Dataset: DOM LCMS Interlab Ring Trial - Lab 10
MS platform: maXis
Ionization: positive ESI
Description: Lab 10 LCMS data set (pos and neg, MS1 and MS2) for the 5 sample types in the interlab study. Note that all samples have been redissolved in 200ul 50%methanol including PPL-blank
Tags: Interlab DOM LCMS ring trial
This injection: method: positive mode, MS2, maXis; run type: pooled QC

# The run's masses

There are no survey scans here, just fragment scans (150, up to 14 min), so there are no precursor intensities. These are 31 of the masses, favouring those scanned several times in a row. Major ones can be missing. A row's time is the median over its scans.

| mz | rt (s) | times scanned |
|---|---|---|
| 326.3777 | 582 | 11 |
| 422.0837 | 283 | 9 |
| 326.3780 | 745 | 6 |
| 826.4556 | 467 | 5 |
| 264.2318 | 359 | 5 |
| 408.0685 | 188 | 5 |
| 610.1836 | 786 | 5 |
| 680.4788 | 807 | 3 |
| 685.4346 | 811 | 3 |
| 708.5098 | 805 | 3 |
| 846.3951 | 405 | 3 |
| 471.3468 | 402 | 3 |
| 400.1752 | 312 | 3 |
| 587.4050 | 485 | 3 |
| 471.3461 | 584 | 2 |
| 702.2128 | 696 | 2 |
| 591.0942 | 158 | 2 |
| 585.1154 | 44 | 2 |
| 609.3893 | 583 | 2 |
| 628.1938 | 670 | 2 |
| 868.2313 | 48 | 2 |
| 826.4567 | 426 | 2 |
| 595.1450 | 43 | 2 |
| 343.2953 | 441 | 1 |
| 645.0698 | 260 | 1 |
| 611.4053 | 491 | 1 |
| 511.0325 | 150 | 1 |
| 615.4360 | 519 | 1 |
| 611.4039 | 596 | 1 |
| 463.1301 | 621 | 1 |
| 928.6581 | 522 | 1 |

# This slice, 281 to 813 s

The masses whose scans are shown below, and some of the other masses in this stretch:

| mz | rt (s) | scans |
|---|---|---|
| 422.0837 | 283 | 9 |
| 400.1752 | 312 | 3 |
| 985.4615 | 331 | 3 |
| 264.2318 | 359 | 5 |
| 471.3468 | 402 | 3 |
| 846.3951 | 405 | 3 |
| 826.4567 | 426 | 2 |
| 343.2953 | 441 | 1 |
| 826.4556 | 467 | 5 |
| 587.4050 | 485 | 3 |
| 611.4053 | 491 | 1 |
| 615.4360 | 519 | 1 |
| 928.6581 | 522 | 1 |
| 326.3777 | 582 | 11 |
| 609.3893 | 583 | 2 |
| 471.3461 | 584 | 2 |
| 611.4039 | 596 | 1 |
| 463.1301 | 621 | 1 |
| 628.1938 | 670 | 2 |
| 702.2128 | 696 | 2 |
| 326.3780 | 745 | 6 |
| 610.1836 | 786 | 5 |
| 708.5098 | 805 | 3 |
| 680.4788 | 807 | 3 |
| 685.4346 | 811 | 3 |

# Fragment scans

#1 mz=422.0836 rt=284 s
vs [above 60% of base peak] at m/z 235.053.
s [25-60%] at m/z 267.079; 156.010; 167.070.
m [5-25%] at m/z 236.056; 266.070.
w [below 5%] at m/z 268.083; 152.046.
C18H20N3O5S2+; most likely C18H19N3O5S2 as [M+H]+. No structure assigned. Class: Benzene and substituted derivatives.
Annotated peaks: 156.010: C6H6NO2S+; 167.070: C9H11O3+; 235.053: C11H11N2O2S+; 267.079: C12H15N2O3S+

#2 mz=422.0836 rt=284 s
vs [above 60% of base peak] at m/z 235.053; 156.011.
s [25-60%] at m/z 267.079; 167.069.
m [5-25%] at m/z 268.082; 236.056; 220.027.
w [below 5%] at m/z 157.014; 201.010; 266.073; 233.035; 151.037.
C18H20N3O5S2+; most likely C18H19N3O5S2 as [M+H]+. No structure assigned. Class: Benzene and substituted derivatives.
Annotated peaks: 156.011: C6H6NO2S+; 167.069: C9H11O3+; 220.027: C7H10NO5S+; 235.053: C11H11N2O2S+; 267.079: C12H15N2O3S+

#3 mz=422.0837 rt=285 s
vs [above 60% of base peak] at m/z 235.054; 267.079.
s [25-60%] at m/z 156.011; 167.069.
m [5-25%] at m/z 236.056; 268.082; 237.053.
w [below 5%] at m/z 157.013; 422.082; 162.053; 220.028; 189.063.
C18H20N3O5S2+; most likely C18H19N3O5S2 as [M+H]+. No structure assigned. Class: Benzene and substituted derivatives.
Annotated peaks: 156.011: C6H6NO2S+; 167.069: C9H11O3+; 235.054: C11H11N2O2S+; 267.079: C12H15N2O3S+; 422.082: precursor

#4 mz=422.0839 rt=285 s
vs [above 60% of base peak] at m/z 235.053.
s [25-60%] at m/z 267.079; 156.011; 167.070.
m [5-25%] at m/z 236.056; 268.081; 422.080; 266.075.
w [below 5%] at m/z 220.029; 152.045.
C18H20N3O5S2+; most likely C18H19N3O5S2 as [M+H]+. No structure assigned. Class: Benzene and substituted derivatives.
Annotated peaks: 152.045: C6H6N3O2+; 156.011: C6H6NO2S+; 167.070: C9H11O3+; 235.053: C11H11N2O2S+; 267.079: C12H15N2O3S+; 422.080: precursor

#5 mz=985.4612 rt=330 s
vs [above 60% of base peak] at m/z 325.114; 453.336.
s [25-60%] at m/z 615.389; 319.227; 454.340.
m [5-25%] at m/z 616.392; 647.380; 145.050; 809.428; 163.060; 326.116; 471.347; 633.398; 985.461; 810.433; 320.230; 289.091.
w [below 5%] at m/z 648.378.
Ion formula C48H73O21+; adduct and structure open.
Annotated peaks: 145.050: C6H9O4+; 163.060: C6H11O5+; 289.091: C12H17O8+; 319.227: C20H31O3+; 453.336: C30H45O3+; 471.347: C30H47O4+; 615.389: C36H55O8+; 633.398: C36H57O9+; 809.428: C42H65O15+; 985.461: precursor

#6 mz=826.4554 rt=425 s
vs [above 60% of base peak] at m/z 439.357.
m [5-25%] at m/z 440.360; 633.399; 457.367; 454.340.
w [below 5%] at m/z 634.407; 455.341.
Tentatively Oleanane -2H, +1O, 1COOH, O-HexA-HexA, CC1(C(=O)O)CCC2(C)CCC3(C)C(=CCC4C5(C)CCC(OC6OC(C(=O)O)C(O)C(O)C6OC6OC(C(=O)O)C(O)C(O)C6O)C(C)(C)C5CCC43C)C2C1 or a related isomer (C42H64O15, [M+NH4]+).
Annotated peaks: 439.357: C30H47O2+; 457.367: C30H49O3+; 633.399: C36H57O9+; 634.407: C39H56NO6+
Ranked candidates for C42H64O15 [M+NH4]+: Oleanane -2H, +1O, 1COOH, O-HexA-HexA, CC1(C(=O)O)CCC2(C)CCC3(C)C(=CCC4C5(C)CCC(OC6OC(C(=O)O)C(O)C(O)C6OC6OC(C(=O)O)C(O)C(O)C6O)C(C)(C)C5CCC43C)C2C1: 0.08; CC1(CO)CCC2(C)CCC3(C)C(=CC(=O)C4C5(C)CCC(OC6OC(C(=O)O)C(O)C(O)C6OC6OC(C(=O)O)C(O)C(O)C6O)C(C)(C)C5CCC43C)C2C1: 0.03; not listed: 0.89

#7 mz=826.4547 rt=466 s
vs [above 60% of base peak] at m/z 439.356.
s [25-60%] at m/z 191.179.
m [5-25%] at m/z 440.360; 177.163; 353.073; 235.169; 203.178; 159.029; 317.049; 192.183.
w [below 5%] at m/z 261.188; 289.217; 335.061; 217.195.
[M+NH4]+ of C42H64O15; probably Oleanane -2H, +1O, 1COOH, O-HexA-HexA, CC1(C(=O)O)CCC2(C)CCC3(C)C(=CCC4C5(C)CCC(OC6OC(C(=O)O)C(O)C(O)C6OC6OC(C(=O)O)C(O)C(O)C6O)C(C)(C)C5CCC43C)C2C1 or a near isomer.
Annotated peaks: 159.029: C6H7O5+; 177.163: C13H21+; 191.179: C14H23+; 203.178: C15H23+; 235.169: C15H23O2+; 317.049: C12H13O10+; 439.356: C30H47O2+
Ranked candidates for C42H64O15 [M+NH4]+: Oleanane -2H, +1O, 1COOH, O-HexA-HexA, CC1(C(=O)O)CCC2(C)CCC3(C)C(=CCC4C5(C)CCC(OC6OC(C(=O)O)C(O)C(O)C6OC6OC(C(=O)O)C(O)C(O)C6O)C(C)(C)C5CCC43C)C2C1: 0.50; CC1(C(=O)O)CCC2(C)CCC3(C)C(=CCC4C5(C)CC(OC6OC(C(=O)O)C(O)C(O)C6OC6OC(C(=O)O)C(O)C(O)C6O)CC(C)(C)C5CCC43C)C2C1: 0.03; not listed: 0.47

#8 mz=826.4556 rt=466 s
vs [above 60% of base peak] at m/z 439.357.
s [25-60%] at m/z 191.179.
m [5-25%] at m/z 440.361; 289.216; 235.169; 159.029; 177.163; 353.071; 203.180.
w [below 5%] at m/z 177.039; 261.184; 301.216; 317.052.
[M+NH4]+ of C42H64O15; probably Oleanane -2H, +1O, 1COOH, O-HexA-HexA, CC1(C(=O)O)CCC2(C)CCC3(C)C(=CCC4C5(C)CCC(OC6OC(C(=O)O)C(O)C(O)C6OC6OC(C(=O)O)C(O)C(O)C6O)C(C)(C)C5CCC43C)C2C1 or a near isomer.
Annotated peaks: 159.029: C6H7O5+; 177.039: C6H9O6+; 177.163: C13H21+; 191.179: C14H23+; 235.169: C15H23O2+; 261.184: C17H25O2+; 289.216: C19H29O2+; 353.071: C12H17O12+; 439.357: C30H47O2+
Ranked candidates for C42H64O15 [M+NH4]+: Oleanane -2H, +1O, 1COOH, O-HexA-HexA, CC1(C(=O)O)CCC2(C)CCC3(C)C(=CCC4C5(C)CCC(OC6OC(C(=O)O)C(O)C(O)C6OC6OC(C(=O)O)C(O)C(O)C6O)C(C)(C)C5CCC43C)C2C1: 0.49; CC1(C(=O)O)CCC2(C)CCC3(C)C(=CCC4C5(C)CC(OC6OC(C(=O)O)C(O)C(O)C6OC6OC(C(=O)O)C(O)C(O)C6O)CC(C)(C)C5CCC43C)C2C1: 0.03; not listed: 0.48

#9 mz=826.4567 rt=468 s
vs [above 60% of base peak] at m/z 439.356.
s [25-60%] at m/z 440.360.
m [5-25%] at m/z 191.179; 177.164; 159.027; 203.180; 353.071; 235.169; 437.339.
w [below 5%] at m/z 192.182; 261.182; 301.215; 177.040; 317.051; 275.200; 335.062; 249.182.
[M+NH4]+ of C42H64O15; probably Oleanane -2H, +1O, 1COOH, O-HexA-HexA, CC1(C(=O)O)CCC2(C)CCC3(C)C(=CCC4C5(C)CCC(OC6OC(C(=O)O)C(O)C(O)C6OC6OC(C(=O)O)C(O)C(O)C6O)C(C)(C)C5CCC43C)C2C1 or a near isomer.
Annotated peaks: 159.027: C6H7O5+; 177.164: C13H21+; 191.179: C14H23+; 203.180: C15H23+; 235.169: C15H23O2+; 301.215: C20H29O2+; 353.071: C12H17O12+; 437.339: C30H45O2+; 439.356: C30H47O2+
Ranked candidates for C42H64O15 [M+NH4]+: Oleanane -2H, +1O, 1COOH, O-HexA-HexA, CC1(C(=O)O)CCC2(C)CCC3(C)C(=CCC4C5(C)CCC(OC6OC(C(=O)O)C(O)C(O)C6OC6OC(C(=O)O)C(O)C(O)C6O)C(C)(C)C5CCC43C)C2C1: 0.50; CC1(C(=O)O)CCC2(C)CCC3(C)C(=CCC4C5(C)CC(OC6OC(C(=O)O)C(O)C(O)C6OC6OC(C(=O)O)C(O)C(O)C6O)CC(C)(C)C5CCC43C)C2C1: 0.03; not listed: 0.47

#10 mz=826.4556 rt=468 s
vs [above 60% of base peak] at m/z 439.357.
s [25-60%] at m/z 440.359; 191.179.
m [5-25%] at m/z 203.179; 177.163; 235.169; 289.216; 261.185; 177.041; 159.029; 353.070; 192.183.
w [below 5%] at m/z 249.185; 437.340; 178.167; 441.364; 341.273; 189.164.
[M+NH4]+ of C42H64O15; probably Oleanane -2H, +1O, 1COOH, O-HexA-HexA, CC1(C(=O)O)CCC2(C)CCC3(C)C(=CCC4C5(C)CCC(OC6OC(C(=O)O)C(O)C(O)C6OC6OC(C(=O)O)C(O)C(O)C6O)C(C)(C)C5CCC43C)C2C1 or a near isomer.
Annotated peaks: 159.029: C6H7O5+; 177.163: C13H21+; 191.179: C14H23+; 203.179: C15H23+; 235.169: C15H23O2+; 249.185: C16H25O2+; 261.185: C17H25O2+; 289.216: C19H29O2+; 353.070: C12H17O12+; 437.340: C30H45O2+; 439.357: C30H47O2+
Ranked candidates for C42H64O15 [M+NH4]+: Oleanane -2H, +1O, 1COOH, O-HexA-HexA, CC1(C(=O)O)CCC2(C)CCC3(C)C(=CCC4C5(C)CCC(OC6OC(C(=O)O)C(O)C(O)C6OC6OC(C(=O)O)C(O)C(O)C6O)C(C)(C)C5CCC43C)C2C1: 0.49; CC1(C(=O)O)CCC2(C)CCC3(C)C(=CCC4C5(C)CC(OC6OC(C(=O)O)C(O)C(O)C6OC6OC(C(=O)O)C(O)C(O)C6O)CC(C)(C)C5CCC43C)C2C1: 0.03; not listed: 0.48

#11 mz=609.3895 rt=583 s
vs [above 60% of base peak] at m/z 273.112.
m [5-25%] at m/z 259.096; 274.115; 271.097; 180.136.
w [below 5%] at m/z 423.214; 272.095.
Tentatively COc1cc(CNC(=O)CCCCC=CC(C)C)cc(-c2cc(CNC(=O)CCCCC=CC(C)C)cc(OC)c2O)c1O (C36H52N2O6, [M+H]+).
Annotated peaks: 259.096: C15H15O4+; 271.097: C16H15O4+; 273.112: C16H17O4+
Ranked candidates for C36H52N2O6 [M+H]+: COc1cc(CNC(=O)CCCCC=CC(C)C)cc(-c2cc(CNC(=O)CCCCC=CC(C)C)cc(OC)c2O)c1O: 0.54; COc1c(O)ccc(CNC(=O)CCCCC=CC(C)C)c1-c1c(CNC(=O)CCCCC=CC(C)C)ccc(O)c1OC: 0.06; COc1cc(CNC(=O)CCCCC=CC(C)C)cc(-c2c(CNC(=O)CCCCC=CC(C)C)ccc(O)c2OC)c1O: 0.06; COc1cc(CNC(=O)CCCCC=CC(C)C)ccc1Oc1cc(CNC(=O)CCCCC=CC(C)C)cc(OC)c1O: 0.05; not listed: 0.29

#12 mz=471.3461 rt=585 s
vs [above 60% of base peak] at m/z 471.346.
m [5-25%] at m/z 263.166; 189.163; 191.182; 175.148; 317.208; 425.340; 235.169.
Tentatively enoxolone, CC1(C(=O)O)CCC2(C)CCC3(C)C(=CC(=O)C4C5(C)CCC(O)C(C)(C)C5CCC43C)C2C1 (C30H46O4, [M+H]+). Class: Prenol lipids.
Annotated peaks: 175.148: C13H19+; 189.163: C14H21+; 235.169: C15H23O2+; 425.340: C29H45O2+ (loss of CH2O2); 471.346: precursor
Ranked candidates for C30H46O4 [M+H]+: enoxolone, CC1(C(=O)O)CCC2(C)CCC3(C)C(=CC(=O)C4C5(C)CCC(O)C(C)(C)C5CCC43C)C2C1: 0.56; CC1CCC2(C(=O)O)CCC3(C=O)C(=CCC4C5(C)CCC(O)C(C)(C)C5CCC43C)C2C1C: 0.12; CC1(C(=O)O)CCC2(C)CCC3(C)C(=CC(=O)C4C5(C)C(O)CCC(C)(C)C5CCC43C)C2C1: 0.04; CC1(C=O)CCC2(C(=O)O)CCC3(C)C(=CCC4C5(C)CCC(O)C(C)(C)C5CCC43C)C2C1: 0.04; not listed: 0.24

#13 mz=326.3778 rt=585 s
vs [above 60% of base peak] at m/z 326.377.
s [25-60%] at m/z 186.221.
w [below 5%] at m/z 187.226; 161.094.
[M]+ of C22H48N; probably Didecyl-dimethylammonium, CCCCCCCCCC[N+](C)(C)CCCCCCCCCC or a near isomer. Class: Organonitrogen compounds.
Annotated peaks: 186.221: C12H28N+; 326.377: precursor

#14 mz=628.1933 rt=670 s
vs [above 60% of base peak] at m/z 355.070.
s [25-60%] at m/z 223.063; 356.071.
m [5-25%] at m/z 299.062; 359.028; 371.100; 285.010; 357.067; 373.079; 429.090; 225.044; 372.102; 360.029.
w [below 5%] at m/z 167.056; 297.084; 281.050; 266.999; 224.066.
Reads as siloxane background ion.

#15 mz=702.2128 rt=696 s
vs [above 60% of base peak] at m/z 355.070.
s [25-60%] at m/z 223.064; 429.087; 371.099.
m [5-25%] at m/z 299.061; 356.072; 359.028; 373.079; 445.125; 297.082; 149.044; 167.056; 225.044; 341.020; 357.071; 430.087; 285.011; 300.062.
Reads as siloxane background ion.

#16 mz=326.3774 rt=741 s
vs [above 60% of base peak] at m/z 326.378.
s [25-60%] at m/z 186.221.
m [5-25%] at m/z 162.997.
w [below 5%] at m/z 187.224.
[M]+ of C22H48N; probably Didecyl-dimethylammonium, CCCCCCCCCC[N+](C)(C)CCCCCCCCCC or a near isomer. Class: Organonitrogen compounds.
Annotated peaks: 186.221: C12H28N+; 326.378: precursor

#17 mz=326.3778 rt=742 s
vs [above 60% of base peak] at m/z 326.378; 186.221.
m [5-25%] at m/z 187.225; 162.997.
[M]+ of C22H48N; probably Didecyl-dimethylammonium, CCCCCCCCCC[N+](C)(C)CCCCCCCCCC or a near isomer.
Annotated peaks: 186.221: C12H28N+; 326.378: precursor

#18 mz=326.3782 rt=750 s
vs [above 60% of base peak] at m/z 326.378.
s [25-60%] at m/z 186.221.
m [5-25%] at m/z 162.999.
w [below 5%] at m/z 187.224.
[M]+ of C22H48N; probably Didecyl-dimethylammonium, CCCCCCCCCC[N+](C)(C)CCCCCCCCCC or a near isomer. Class: Organonitrogen compounds.
Annotated peaks: 186.221: C12H28N+; 326.378: precursor

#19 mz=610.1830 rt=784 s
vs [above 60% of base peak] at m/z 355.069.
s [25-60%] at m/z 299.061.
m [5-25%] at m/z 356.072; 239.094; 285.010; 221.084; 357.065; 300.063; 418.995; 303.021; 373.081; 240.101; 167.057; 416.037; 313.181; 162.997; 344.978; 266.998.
Reads as siloxane background ion.

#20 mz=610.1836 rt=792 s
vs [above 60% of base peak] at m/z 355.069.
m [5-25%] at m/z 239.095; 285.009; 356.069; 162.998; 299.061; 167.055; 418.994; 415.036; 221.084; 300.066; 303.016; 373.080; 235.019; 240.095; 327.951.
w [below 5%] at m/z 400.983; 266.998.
Reads as siloxane background ion. A better scan would help confirm this.

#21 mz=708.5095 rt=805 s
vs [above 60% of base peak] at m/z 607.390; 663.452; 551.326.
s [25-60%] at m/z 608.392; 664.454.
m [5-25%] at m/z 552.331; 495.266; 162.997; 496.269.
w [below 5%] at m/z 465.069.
Neutral losses: C2H7N to 663.452. Tentative formulas, best first: C46H66N3O3+, score 0.09. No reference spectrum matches.

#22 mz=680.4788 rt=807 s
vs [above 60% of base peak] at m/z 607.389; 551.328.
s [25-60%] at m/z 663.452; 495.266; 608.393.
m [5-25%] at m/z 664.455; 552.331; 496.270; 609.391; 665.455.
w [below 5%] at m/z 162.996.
[M+NH4]+ of C42H63O4P, probably Tris(2,4-di-tert-butylphenyl)phosphate, CC(C)(C)c1ccc(OP(=O)(Oc2ccc(C(C)(C)C)cc2C(C)(C)C)Oc2ccc(C(C)(C)C)cc2C(C)(C)C)c(C(C)(C)C)c1. Class: Organic phosphoric acids and derivatives.
Annotated peaks: 495.266: C30H40O4P+; 551.328: C34H48O4P+; 607.389: C38H56O4P+ (loss of C4H11N); 663.452: C42H64O4P+ (loss of NH3)
Ranked candidates for C42H63O4P [M+NH4]+: Tris(2,4-di-tert-butylphenyl)phosphate, CC(C)(C)c1ccc(OP(=O)(Oc2ccc(C(C)(C)C)cc2C(C)(C)C)Oc2ccc(C(C)(C)C)cc2C(C)(C)C)c(C(C)(C)C)c1: 0.80; not listed: 0.20

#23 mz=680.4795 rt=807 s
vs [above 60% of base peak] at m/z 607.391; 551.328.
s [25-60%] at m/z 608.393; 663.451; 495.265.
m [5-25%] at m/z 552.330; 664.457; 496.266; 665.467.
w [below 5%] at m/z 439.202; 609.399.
[M+NH4]+ of C42H63O4P, probably Tris(2,4-di-tert-butylphenyl)phosphate, CC(C)(C)c1ccc(OP(=O)(Oc2ccc(C(C)(C)C)cc2C(C)(C)C)Oc2ccc(C(C)(C)C)cc2C(C)(C)C)c(C(C)(C)C)c1.
Annotated peaks: 495.265: C30H40O4P+; 551.328: C34H48O4P+; 607.391: C38H56O4P+ (loss of C4H11N); 663.451: C42H64O4P+ (loss of NH3)
Ranked candidates for C42H63O4P [M+NH4]+: Tris(2,4-di-tert-butylphenyl)phosphate, CC(C)(C)c1ccc(OP(=O)(Oc2ccc(C(C)(C)C)cc2C(C)(C)C)Oc2ccc(C(C)(C)C)cc2C(C)(C)C)c(C(C)(C)C)c1: 0.80; not listed: 0.20

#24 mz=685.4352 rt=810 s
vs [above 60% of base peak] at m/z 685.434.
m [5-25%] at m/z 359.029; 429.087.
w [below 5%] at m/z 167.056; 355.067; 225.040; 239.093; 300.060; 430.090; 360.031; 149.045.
Appears at about the same time as scan 22, and together they fit one molecule, C42H63O4P, as [M+NH4]+ there and [M+Na]+ here. Going by this scan only: Reads as siloxane background ion.

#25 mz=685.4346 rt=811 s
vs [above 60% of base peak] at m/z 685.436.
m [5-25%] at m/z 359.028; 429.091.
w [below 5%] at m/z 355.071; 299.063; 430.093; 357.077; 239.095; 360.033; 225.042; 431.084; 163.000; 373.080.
Comes out with scan 22, and together they fit one molecule, C42H63O4P, as [M+NH4]+ there and [M+Na]+ here. Going by this scan only: Reads as siloxane background ion. A better scan would help confirm this.

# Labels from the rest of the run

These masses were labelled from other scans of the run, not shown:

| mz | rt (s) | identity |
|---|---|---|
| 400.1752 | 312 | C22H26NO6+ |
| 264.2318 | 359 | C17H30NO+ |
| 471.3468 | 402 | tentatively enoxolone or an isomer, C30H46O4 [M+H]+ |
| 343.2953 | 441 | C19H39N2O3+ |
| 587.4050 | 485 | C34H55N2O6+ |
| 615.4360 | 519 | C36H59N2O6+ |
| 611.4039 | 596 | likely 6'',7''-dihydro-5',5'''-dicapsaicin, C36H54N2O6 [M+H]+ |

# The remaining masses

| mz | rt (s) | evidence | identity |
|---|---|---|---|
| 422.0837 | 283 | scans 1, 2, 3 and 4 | probably C18H19N3O5S2 [M+H]+ |
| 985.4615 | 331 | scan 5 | C48H73O21+ |
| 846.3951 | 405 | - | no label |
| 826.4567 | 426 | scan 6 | tentatively Oleanane -2H, +1O, 1COOH, O-HexA-HexA or an isomer, C42H64O15 [M+NH4]+ |
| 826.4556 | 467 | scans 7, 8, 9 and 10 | likely Oleanane -2H, +1O, 1COOH, O-HexA-HexA or an isomer, C42H64O15 [M+NH4]+ |
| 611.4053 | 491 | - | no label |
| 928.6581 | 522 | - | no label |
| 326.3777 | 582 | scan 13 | likely Didecyl-dimethylammonium or an isomer, C22H48N [M]+, usually a lab contaminant |
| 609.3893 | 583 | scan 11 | tentatively COc1cc(CNC(=O)CCCCC=CC(C)C)cc(-c2cc(CNC(=O)CCCCC=CC(C)C)cc(OC)c2O)c1O, C36H52N2O6 [M+H]+ |
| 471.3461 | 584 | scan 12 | tentatively enoxolone, C30H46O4 [M+H]+ |
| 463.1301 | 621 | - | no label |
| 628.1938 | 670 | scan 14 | probably a siloxane background ion |
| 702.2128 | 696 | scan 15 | probably a siloxane background ion |
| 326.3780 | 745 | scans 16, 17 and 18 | likely Didecyl-dimethylammonium or an isomer, C22H48N [M]+, usually a lab contaminant |
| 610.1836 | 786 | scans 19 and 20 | probably a siloxane background ion |
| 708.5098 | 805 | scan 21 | no label |
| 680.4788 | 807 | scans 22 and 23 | likely Tris(2,4-di-tert-butylphenyl)phosphate, C42H63O4P [M+NH4]+, usually a lab contaminant |
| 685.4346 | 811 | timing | probably [M+Na]+ of the molecule that gives 680.4788 (likely Tris(2,4-di-tert-butylphenyl)phosphate), usually a lab contaminant |

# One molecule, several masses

- At 807 s, 2 masses probably come from one molecule, likely Tris(2,4-di-tert-butylphenyl)phosphate (C42H63O4P), usually a lab contaminant: 680.4788 [M+NH4]+ and 685.4346 [M+Na]+.